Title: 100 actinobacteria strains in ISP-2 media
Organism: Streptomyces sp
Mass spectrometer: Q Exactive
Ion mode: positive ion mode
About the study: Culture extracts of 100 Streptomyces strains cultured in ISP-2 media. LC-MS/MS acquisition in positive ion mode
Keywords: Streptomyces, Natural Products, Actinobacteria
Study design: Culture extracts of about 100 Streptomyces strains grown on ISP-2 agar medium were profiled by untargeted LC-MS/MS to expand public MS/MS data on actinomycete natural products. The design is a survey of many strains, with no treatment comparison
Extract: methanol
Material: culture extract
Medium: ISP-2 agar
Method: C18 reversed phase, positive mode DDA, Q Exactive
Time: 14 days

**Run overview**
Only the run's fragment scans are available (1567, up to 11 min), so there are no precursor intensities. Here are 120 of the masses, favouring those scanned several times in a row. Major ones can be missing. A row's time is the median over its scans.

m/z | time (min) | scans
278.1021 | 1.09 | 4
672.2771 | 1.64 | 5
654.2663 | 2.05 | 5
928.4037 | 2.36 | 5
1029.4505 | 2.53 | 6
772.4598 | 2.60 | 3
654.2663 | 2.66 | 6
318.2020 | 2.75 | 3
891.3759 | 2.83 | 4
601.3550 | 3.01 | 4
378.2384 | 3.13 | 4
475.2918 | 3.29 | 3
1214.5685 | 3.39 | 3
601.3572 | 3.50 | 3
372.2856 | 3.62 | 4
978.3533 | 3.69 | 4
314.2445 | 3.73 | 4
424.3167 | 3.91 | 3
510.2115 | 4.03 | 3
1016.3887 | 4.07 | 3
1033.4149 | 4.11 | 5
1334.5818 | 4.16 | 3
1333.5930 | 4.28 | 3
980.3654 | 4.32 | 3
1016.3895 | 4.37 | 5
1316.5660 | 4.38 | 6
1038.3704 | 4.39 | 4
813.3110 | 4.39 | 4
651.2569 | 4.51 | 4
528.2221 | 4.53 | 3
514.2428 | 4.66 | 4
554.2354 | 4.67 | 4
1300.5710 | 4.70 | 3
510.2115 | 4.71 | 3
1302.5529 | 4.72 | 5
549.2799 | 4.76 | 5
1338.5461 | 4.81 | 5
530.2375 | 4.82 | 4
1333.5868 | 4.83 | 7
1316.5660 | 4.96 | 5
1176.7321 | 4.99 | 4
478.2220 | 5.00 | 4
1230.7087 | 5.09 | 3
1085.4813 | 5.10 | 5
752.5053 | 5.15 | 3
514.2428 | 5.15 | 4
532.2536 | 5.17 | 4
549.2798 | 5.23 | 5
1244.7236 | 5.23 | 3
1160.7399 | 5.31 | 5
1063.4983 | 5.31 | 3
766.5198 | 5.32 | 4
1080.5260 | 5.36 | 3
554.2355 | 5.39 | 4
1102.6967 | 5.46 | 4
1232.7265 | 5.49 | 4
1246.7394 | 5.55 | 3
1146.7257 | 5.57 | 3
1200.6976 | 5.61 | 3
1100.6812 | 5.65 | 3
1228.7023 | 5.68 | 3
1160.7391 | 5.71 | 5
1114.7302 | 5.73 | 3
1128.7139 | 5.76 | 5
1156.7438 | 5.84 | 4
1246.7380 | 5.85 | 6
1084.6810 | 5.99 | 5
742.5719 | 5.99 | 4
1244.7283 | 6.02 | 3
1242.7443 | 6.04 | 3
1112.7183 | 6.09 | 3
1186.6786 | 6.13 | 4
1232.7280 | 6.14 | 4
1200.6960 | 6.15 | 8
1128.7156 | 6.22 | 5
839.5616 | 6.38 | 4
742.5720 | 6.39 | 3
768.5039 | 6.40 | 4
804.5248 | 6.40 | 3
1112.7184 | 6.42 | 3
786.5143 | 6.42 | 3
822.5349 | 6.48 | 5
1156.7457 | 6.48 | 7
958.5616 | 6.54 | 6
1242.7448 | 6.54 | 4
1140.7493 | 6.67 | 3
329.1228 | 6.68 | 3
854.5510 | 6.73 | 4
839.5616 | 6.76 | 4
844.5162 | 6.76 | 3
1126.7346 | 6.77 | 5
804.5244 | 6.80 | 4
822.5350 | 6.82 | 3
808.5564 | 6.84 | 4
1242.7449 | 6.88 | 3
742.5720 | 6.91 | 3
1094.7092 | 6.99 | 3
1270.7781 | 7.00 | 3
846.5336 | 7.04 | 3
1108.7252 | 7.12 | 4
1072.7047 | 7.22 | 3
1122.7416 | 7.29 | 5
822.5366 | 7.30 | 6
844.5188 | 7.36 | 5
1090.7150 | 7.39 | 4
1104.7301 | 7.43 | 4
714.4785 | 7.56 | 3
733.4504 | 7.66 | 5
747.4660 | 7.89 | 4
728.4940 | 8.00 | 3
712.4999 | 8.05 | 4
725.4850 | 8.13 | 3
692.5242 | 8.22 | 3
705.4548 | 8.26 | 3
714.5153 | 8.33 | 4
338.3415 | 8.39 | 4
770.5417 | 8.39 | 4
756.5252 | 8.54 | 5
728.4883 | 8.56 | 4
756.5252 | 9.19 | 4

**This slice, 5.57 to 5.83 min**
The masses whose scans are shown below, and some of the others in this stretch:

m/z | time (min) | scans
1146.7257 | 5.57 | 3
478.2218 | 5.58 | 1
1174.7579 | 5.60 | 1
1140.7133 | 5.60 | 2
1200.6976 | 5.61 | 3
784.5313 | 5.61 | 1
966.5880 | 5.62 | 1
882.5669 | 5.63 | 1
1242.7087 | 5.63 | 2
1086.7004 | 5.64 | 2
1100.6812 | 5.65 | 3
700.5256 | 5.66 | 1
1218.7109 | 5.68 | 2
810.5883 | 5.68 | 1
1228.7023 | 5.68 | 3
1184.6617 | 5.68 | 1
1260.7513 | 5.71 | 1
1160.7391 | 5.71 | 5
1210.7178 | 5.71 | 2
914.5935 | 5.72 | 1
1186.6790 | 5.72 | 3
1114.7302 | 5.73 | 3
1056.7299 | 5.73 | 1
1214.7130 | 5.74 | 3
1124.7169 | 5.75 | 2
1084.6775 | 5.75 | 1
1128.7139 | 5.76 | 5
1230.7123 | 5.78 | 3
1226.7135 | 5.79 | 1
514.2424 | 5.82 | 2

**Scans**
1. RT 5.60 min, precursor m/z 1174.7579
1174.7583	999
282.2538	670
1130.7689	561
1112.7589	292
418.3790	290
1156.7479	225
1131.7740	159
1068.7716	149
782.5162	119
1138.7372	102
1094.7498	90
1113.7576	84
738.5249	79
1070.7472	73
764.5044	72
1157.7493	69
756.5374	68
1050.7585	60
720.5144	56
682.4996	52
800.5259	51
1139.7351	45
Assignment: Precursor loses H2O to 1156.7479, 2 H2O to 1138.7372, CO2 to 1130.7689. Formula: undetermined. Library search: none.

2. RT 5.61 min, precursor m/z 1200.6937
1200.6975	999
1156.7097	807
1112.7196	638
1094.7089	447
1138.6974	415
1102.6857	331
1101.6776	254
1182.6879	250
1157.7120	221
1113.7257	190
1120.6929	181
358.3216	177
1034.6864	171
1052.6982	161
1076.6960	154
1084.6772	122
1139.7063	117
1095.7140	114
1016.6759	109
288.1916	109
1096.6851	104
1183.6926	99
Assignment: Ion formula probably C60H102N3O21+.
Fragment ions:
288.1916: C13H26N3O4+
358.3216: C23H40N3+
1016.6759: C56H94N3O13+
1034.6864: C56H96N3O14+
1052.6982: C56H98N3O15+
1084.6772: C57H98NO18+
1094.7089: C58H100N3O16+
1112.7196: C58H102N3O17+
1138.6974: C59H100N3O18+
1139.7063: C59H101N3O18+•
1156.7097: C59H102N3O19+
1182.6879: C60H100N3O20+
1200.6975: precursor

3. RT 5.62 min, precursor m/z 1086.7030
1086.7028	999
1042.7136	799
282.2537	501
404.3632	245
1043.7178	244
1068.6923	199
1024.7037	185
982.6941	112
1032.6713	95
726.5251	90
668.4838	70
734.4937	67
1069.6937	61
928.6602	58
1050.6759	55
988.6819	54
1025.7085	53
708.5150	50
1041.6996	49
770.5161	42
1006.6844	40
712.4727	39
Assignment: Precursor loses H2O to 1068.6923, CO2 to 1042.7136, 3 H2O to 1032.6713. Formula: undetermined. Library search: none.

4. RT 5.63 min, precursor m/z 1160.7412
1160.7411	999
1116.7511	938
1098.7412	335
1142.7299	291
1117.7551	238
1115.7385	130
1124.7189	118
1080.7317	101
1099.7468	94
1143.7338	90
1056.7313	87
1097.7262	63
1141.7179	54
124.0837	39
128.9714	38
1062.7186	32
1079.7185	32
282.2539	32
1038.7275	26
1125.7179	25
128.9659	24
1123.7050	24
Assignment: Ion formula probably C59H106N3O19+. This ion alone may not settle the call.
Fragment ions:
1056.7313: C56H102N3O15+
1080.7317: C58H102N3O15+
1098.7412: C58H104N3O16+
1116.7511: C58H106N3O17+
1124.7189: C59H102N3O17+
1142.7299: C59H104N3O18+
1160.7411: precursor

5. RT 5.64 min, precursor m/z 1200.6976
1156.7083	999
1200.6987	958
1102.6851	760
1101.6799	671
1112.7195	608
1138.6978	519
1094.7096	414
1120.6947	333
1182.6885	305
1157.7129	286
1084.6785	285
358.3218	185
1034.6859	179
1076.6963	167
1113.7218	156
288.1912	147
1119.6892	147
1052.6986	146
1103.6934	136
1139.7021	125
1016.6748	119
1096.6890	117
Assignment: Ion formula probably C60H102N3O21+.
Fragment ions:
288.1912: C13H26N3O4+
358.3218: C23H40N3+
1052.6986: C56H98N3O15+
1076.6963: C58H98N3O15+
1084.6785: C57H98NO18+
1094.7096: C58H100N3O16+
1096.6890: C57H98N3O17+
1101.6799: C57H99NO19+•
1103.6934: C57H101NO19+•
1112.7195: C58H102N3O17+
1119.6892: C57H101NO20+•
1138.6978: C59H100N3O18+
1156.7083: C59H102N3O19+
1182.6885: C60H100N3O20+
1200.6987: precursor

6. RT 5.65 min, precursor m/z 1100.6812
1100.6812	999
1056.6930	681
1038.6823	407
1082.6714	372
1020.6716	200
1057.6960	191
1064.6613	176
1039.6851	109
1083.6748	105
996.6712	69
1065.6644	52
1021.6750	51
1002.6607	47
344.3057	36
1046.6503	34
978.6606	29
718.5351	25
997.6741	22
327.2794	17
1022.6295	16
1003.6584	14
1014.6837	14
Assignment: Precursor loses H2O to 1082.6714, 2 H2O to 1064.6613, CO2 to 1056.6930. Formula: undetermined. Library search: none.

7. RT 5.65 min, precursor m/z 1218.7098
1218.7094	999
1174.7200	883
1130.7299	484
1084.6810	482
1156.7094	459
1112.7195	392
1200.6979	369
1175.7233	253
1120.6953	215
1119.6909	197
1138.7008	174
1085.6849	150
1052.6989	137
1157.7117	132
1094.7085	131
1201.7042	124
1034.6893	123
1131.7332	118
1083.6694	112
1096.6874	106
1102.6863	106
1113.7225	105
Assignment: Precursor loses H2O to 1200.6979, CO2 to 1174.7200. Formula: undetermined. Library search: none.

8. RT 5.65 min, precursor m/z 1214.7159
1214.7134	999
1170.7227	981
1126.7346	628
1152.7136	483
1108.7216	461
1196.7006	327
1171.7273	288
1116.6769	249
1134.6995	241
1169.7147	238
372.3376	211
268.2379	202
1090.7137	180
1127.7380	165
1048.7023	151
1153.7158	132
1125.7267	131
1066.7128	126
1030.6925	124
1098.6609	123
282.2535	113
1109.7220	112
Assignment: Tentatively Malonylniphimycin, CNC(=N)NCCCC=CCCCC(C)CC(C)C1OC(=O)C(C)C(O)C=CC(C)C(O)CC(O)C(C)C(O)CCC(C)C(O)CC2(O)OC(CC(OC(=O)CC(=O)O)CC(O)CC(O)CC(O)C=CC=CC1C)CC(OC(=O)CC(=O)O)C2O or a related isomer (C61H103N3O21, [M+H]+).
Structure candidates for C61H103N3O21 [M+H]+, most likely first:
Malonylniphimycin, CNC(=N)NCCCC=CCCCC(C)CC(C)C1OC(=O)C(C)C(O)C=CC(C)C(O)CC(O)C(C)C(O)CCC(C)C(O)CC2(O)OC(CC(OC(=O)CC(=O)O)CC(O)CC(O)CC(O)C=CC=CC1C)CC(OC(=O)CC(=O)O)C2O (0.18)
none of these (0.82)
Fragment ions:
268.2379: C15H30N3O+
282.2535: C16H32N3O+
372.3376: C24H42N3+
1030.6925: C57H96N3O13+
1048.7023: C57H98N3O14+
1066.7128: C57H100N3O15+
1090.7137: C59H100N3O15+
1098.6609: C60H94N2O16+•
1116.6769: C56H98N3O19+
1125.7267: C59H103N3O17+•
1126.7346: C59H104N3O17+
1134.6995: C57H102N2O20+•
1152.7136: C60H102N3O18+
1169.7147: C60H103N3O19+•
1170.7227: C60H104N3O19+
1196.7006: C61H102N3O20+
1214.7134: precursor

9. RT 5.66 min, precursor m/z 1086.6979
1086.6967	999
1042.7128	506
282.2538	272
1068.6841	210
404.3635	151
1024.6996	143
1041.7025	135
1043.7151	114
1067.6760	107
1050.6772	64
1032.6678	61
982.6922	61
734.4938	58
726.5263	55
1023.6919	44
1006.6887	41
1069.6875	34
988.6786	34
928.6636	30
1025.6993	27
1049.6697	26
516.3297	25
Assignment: Precursor loses 2 H2O to 1050.6772, 3 H2O to 1032.6678. Formula: undetermined. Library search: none.

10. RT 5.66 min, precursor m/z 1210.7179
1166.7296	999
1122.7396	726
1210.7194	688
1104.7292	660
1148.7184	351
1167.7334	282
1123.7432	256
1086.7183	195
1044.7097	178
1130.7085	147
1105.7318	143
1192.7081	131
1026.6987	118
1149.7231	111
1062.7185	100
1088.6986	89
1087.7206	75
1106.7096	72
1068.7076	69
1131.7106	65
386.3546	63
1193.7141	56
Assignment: Ion formula probably C60H105N3NaO20+. This ion alone may not settle the call.
Fragment ions:
1068.7076: C58H99N3NaO13+
1086.7183: C58H101N3NaO14+
1104.7292: C58H103N3NaO15+
1130.7085: C59H101N3NaO16+
1148.7184: C59H103N3NaO17+
1166.7296: C59H105N3NaO18+
1192.7081: C60H103N3NaO19+
1210.7194: precursor

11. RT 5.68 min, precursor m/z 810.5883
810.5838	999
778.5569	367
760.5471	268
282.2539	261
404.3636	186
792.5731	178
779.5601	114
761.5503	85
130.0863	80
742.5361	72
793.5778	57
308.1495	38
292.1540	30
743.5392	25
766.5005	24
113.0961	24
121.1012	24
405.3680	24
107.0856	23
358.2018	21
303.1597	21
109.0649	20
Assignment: Fragments with one fitting formula: 130.0863 C6H12NO2+, 121.1012 C9H13+, 113.0961 C7H13O+, 109.0649 C7H9O+, 107.0856 C8H11+. Formula: undetermined. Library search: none.

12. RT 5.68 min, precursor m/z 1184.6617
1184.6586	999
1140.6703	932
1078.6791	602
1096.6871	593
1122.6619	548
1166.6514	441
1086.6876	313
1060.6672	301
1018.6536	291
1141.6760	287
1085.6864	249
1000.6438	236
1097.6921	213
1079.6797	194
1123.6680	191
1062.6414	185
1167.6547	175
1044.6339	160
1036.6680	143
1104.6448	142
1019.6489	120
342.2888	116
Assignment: Precursor loses H2O to 1166.6514, CO2 to 1140.6703, H3PO4 to 1086.6876. Formula: undetermined. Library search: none.

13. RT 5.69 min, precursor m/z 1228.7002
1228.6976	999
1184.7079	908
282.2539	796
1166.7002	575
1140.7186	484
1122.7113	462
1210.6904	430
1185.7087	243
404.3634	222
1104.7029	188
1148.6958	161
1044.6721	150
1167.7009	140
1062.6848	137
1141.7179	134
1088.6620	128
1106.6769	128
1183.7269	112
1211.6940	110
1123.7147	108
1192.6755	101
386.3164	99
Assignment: Precursor loses H2O to 1210.6904, CO2 to 1184.7079. Formula: undetermined. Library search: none.

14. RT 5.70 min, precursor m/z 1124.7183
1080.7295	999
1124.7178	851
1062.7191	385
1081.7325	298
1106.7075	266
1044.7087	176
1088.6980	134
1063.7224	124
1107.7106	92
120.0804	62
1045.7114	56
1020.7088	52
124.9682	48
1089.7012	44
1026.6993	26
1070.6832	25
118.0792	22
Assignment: Likely formula C59H101N3O17 ([M+H]+, ion C59H102N3O17+).
Fragment ions:
120.0804: C8H10N+
1020.7088: C56H98N3O13+
1044.7087: C58H98N3O13+
1062.7191: C58H100N3O14+
1080.7295: C58H102N3O15+
1088.6980: C59H98N3O15+
1106.7075: C59H100N3O16+
1124.7178: precursor

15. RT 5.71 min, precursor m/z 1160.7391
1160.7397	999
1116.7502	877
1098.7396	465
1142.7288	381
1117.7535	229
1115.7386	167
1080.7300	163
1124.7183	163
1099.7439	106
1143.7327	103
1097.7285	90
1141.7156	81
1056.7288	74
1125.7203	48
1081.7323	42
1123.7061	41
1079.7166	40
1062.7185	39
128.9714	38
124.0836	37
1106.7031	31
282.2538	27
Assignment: Ion formula probably C59H106N3O19+. This ion alone may not settle the call.
Fragment ions:
1056.7288: C56H102N3O15+
1062.7185: C58H100N3O14+
1079.7166: C55H103N2O18+
1080.7300: C58H102N3O15+
1098.7396: C58H104N3O16+
1116.7502: C58H106N3O17+
1124.7183: C59H102N3O17+
1142.7288: C59H104N3O18+
1160.7397: precursor

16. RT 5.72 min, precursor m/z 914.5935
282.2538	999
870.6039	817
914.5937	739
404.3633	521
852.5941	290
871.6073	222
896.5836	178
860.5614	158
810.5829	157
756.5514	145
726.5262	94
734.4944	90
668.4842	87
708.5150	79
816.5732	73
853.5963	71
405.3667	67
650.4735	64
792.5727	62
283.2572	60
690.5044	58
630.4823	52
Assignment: Precursor loses H2O to 896.5836, CO2 to 870.6039, 3 H2O to 860.5614. Formula: undetermined. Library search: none.

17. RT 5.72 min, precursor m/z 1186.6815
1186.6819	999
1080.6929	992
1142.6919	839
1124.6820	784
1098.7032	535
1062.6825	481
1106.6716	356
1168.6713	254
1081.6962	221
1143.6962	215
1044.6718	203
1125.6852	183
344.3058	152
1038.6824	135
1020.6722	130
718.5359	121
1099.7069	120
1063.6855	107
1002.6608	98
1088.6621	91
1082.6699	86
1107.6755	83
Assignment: Precursor loses H2O to 1168.6713, CO2 to 1142.6919. Formula: undetermined. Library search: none.

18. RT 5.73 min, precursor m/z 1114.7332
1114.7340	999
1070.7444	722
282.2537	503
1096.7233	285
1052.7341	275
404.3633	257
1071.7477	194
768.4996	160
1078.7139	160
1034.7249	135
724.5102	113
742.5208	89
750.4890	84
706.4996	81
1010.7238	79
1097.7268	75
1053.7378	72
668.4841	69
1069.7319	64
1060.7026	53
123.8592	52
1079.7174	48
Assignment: Precursor loses H2O to 1096.7233, 2 H2O to 1078.7139, CO2 to 1070.7444. Formula: undetermined. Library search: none.

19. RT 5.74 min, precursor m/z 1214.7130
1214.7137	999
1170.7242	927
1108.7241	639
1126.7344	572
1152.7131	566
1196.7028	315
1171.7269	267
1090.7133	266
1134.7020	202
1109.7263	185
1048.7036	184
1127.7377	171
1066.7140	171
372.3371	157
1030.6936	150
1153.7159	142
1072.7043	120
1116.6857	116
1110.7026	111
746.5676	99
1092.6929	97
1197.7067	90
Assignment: Tentatively Malonylniphimycin, CNC(=N)NCCCC=CCCCC(C)CC(C)C1OC(=O)C(C)C(O)C=CC(C)C(O)CC(O)C(C)C(O)CCC(C)C(O)CC2(O)OC(CC(OC(=O)CC(=O)O)CC(O)CC(O)CC(O)C=CC=CC1C)CC(OC(=O)CC(=O)O)C2O or a related isomer (C61H103N3O21, [M+H]+). Likely class: Carboxylic acids and derivatives.
Structure candidates for C61H103N3O21 [M+H]+, most likely first:
Malonylniphimycin, CNC(=N)NCCCC=CCCCC(C)CC(C)C1OC(=O)C(C)C(O)C=CC(C)C(O)CC(O)C(C)C(O)CCC(C)C(O)CC2(O)OC(CC(OC(=O)CC(=O)O)CC(O)CC(O)CC(O)C=CC=CC1C)CC(OC(=O)CC(=O)O)C2O (0.18)
none of these (0.82)
Fragment ions:
372.3371: C24H42N3+
746.5676: C43H76N3O7+
1030.6936: C57H96N3O13+
1048.7036: C57H98N3O14+
1066.7140: C57H100N3O15+
1072.7043: C59H98N3O14+
1090.7133: C59H100N3O15+
1092.6929: C58H98N3O16+
1108.7241: C59H102N3O16+
1110.7026: C58H100N3O17+
1126.7344: C59H104N3O17+
1134.7020: C60H100N3O17+
1152.7131: C60H102N3O18+
1170.7242: C60H104N3O19+
1196.7028: C61H102N3O20+
1214.7137: precursor

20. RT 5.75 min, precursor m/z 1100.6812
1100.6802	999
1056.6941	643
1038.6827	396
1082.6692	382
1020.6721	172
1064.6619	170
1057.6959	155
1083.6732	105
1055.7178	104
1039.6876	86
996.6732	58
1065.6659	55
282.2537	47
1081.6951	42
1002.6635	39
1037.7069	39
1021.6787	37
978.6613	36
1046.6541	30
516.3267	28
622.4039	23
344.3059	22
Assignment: Precursor loses H2O to 1082.6692, 2 H2O to 1064.6619. Formula: undetermined. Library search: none.

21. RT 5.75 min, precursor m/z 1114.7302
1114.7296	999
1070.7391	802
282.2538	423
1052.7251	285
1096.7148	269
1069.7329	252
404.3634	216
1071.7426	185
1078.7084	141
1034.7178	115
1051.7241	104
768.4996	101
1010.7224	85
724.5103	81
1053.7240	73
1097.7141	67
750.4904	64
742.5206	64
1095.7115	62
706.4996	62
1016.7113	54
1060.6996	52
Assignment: Precursor loses 2 H2O to 1078.7084, CO2 to 1070.7391. Formula: undetermined. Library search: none.

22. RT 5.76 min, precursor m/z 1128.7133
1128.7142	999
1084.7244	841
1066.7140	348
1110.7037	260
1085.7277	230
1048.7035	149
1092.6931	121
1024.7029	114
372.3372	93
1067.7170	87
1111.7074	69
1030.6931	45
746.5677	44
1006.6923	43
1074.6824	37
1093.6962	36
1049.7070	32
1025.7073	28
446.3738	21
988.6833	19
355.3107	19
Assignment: Likely formula C58H101N3O18 ([M+H]+, ion C58H102N3O18+).
Fragment ions:
372.3372: C24H42N3+
746.5677: C43H76N3O7+
1006.6923: C55H96N3O13+
1024.7029: C55H98N3O14+
1030.6931: C57H96N3O13+
1048.7035: C57H98N3O14+
1066.7140: C57H100N3O15+
1074.6824: C58H96N3O15+
1084.7244: C57H102N3O16+
1092.6931: C58H98N3O16+
1110.7037: C58H100N3O17+
1128.7142: precursor

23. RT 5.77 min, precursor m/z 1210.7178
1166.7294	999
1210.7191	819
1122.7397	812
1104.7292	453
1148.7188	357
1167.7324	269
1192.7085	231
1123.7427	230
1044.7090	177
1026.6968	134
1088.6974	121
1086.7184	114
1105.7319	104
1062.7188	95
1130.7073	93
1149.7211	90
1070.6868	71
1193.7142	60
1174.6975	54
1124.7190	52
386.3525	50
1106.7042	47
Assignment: Ion formula probably C60H105N3NaO20+. This ion alone may not settle the call.
Fragment ions:
386.3525: C25H44N3+
1086.7184: C58H101N3NaO14+
1104.7292: C58H103N3NaO15+
1130.7073: C59H101N3NaO16+
1148.7188: C59H103N3NaO17+
1166.7294: C59H105N3NaO18+
1192.7085: C60H103N3NaO19+
1210.7191: precursor

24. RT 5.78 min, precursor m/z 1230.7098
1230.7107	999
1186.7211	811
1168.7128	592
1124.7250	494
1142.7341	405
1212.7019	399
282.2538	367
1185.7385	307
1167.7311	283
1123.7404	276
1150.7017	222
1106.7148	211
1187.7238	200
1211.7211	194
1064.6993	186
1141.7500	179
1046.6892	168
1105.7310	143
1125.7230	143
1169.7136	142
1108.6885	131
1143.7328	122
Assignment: Precursor loses H2O to 1212.7019, CO2 to 1186.7211. Formula: undetermined. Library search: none.

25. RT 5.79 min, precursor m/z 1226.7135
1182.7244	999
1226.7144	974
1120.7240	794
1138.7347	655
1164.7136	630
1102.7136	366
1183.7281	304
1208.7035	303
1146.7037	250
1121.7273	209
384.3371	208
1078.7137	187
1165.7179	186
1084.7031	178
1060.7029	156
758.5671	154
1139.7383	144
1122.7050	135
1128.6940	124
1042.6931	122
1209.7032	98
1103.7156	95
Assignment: Precursor loses H2O to 1208.7035, CO2 to 1182.7244. Formula: undetermined. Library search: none.

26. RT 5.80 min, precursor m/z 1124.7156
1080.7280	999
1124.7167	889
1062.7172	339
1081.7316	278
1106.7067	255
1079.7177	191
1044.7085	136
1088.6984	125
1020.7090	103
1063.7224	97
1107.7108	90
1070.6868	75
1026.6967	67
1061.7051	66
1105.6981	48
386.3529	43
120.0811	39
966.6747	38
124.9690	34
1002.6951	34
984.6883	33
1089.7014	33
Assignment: Likely formula C59H101N3O17 ([M+H]+, ion C59H102N3O17+).
Fragment ions:
386.3529: C25H44N3+
1020.7090: C56H98N3O13+
1026.6967: C58H96N3O12+
1044.7085: C58H98N3O13+
1062.7172: C58H100N3O14+
1070.6868: C59H96N3O14+
1080.7280: C58H102N3O15+
1088.6984: C59H98N3O15+
1106.7067: C59H100N3O16+
1124.7167: precursor

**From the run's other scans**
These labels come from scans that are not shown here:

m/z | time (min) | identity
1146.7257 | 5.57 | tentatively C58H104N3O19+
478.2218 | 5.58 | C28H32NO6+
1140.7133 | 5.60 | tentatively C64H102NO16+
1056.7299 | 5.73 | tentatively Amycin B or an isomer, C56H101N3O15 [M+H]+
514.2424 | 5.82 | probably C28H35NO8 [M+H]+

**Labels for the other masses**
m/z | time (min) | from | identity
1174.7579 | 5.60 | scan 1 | unlabelled
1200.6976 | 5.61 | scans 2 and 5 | tentatively C60H102N3O21+
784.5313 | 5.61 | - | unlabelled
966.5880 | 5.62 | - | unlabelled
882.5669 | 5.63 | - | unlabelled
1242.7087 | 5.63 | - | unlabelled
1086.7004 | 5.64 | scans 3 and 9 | unlabelled
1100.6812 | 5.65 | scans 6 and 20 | unlabelled
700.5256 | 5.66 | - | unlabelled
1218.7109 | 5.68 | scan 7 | unlabelled
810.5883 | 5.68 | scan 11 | unlabelled
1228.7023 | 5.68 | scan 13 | unlabelled
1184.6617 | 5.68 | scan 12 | unlabelled
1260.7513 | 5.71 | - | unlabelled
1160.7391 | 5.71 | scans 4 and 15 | tentatively C59H106N3O19+
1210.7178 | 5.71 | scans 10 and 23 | tentatively C60H105N3NaO20+
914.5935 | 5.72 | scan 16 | unlabelled
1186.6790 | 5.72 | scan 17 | unlabelled
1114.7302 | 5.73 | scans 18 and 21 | unlabelled
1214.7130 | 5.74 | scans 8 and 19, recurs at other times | tentatively Malonylniphimycin or an isomer, C61H103N3O21 [M+H]+ (perhaps background, or a peak's tail)
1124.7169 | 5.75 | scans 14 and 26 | probably C59H101N3O17 [M+H]+
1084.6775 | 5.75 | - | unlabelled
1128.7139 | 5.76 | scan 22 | probably C58H101N3O18 [M+H]+
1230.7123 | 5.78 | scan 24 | unlabelled
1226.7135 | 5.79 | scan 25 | unlabelled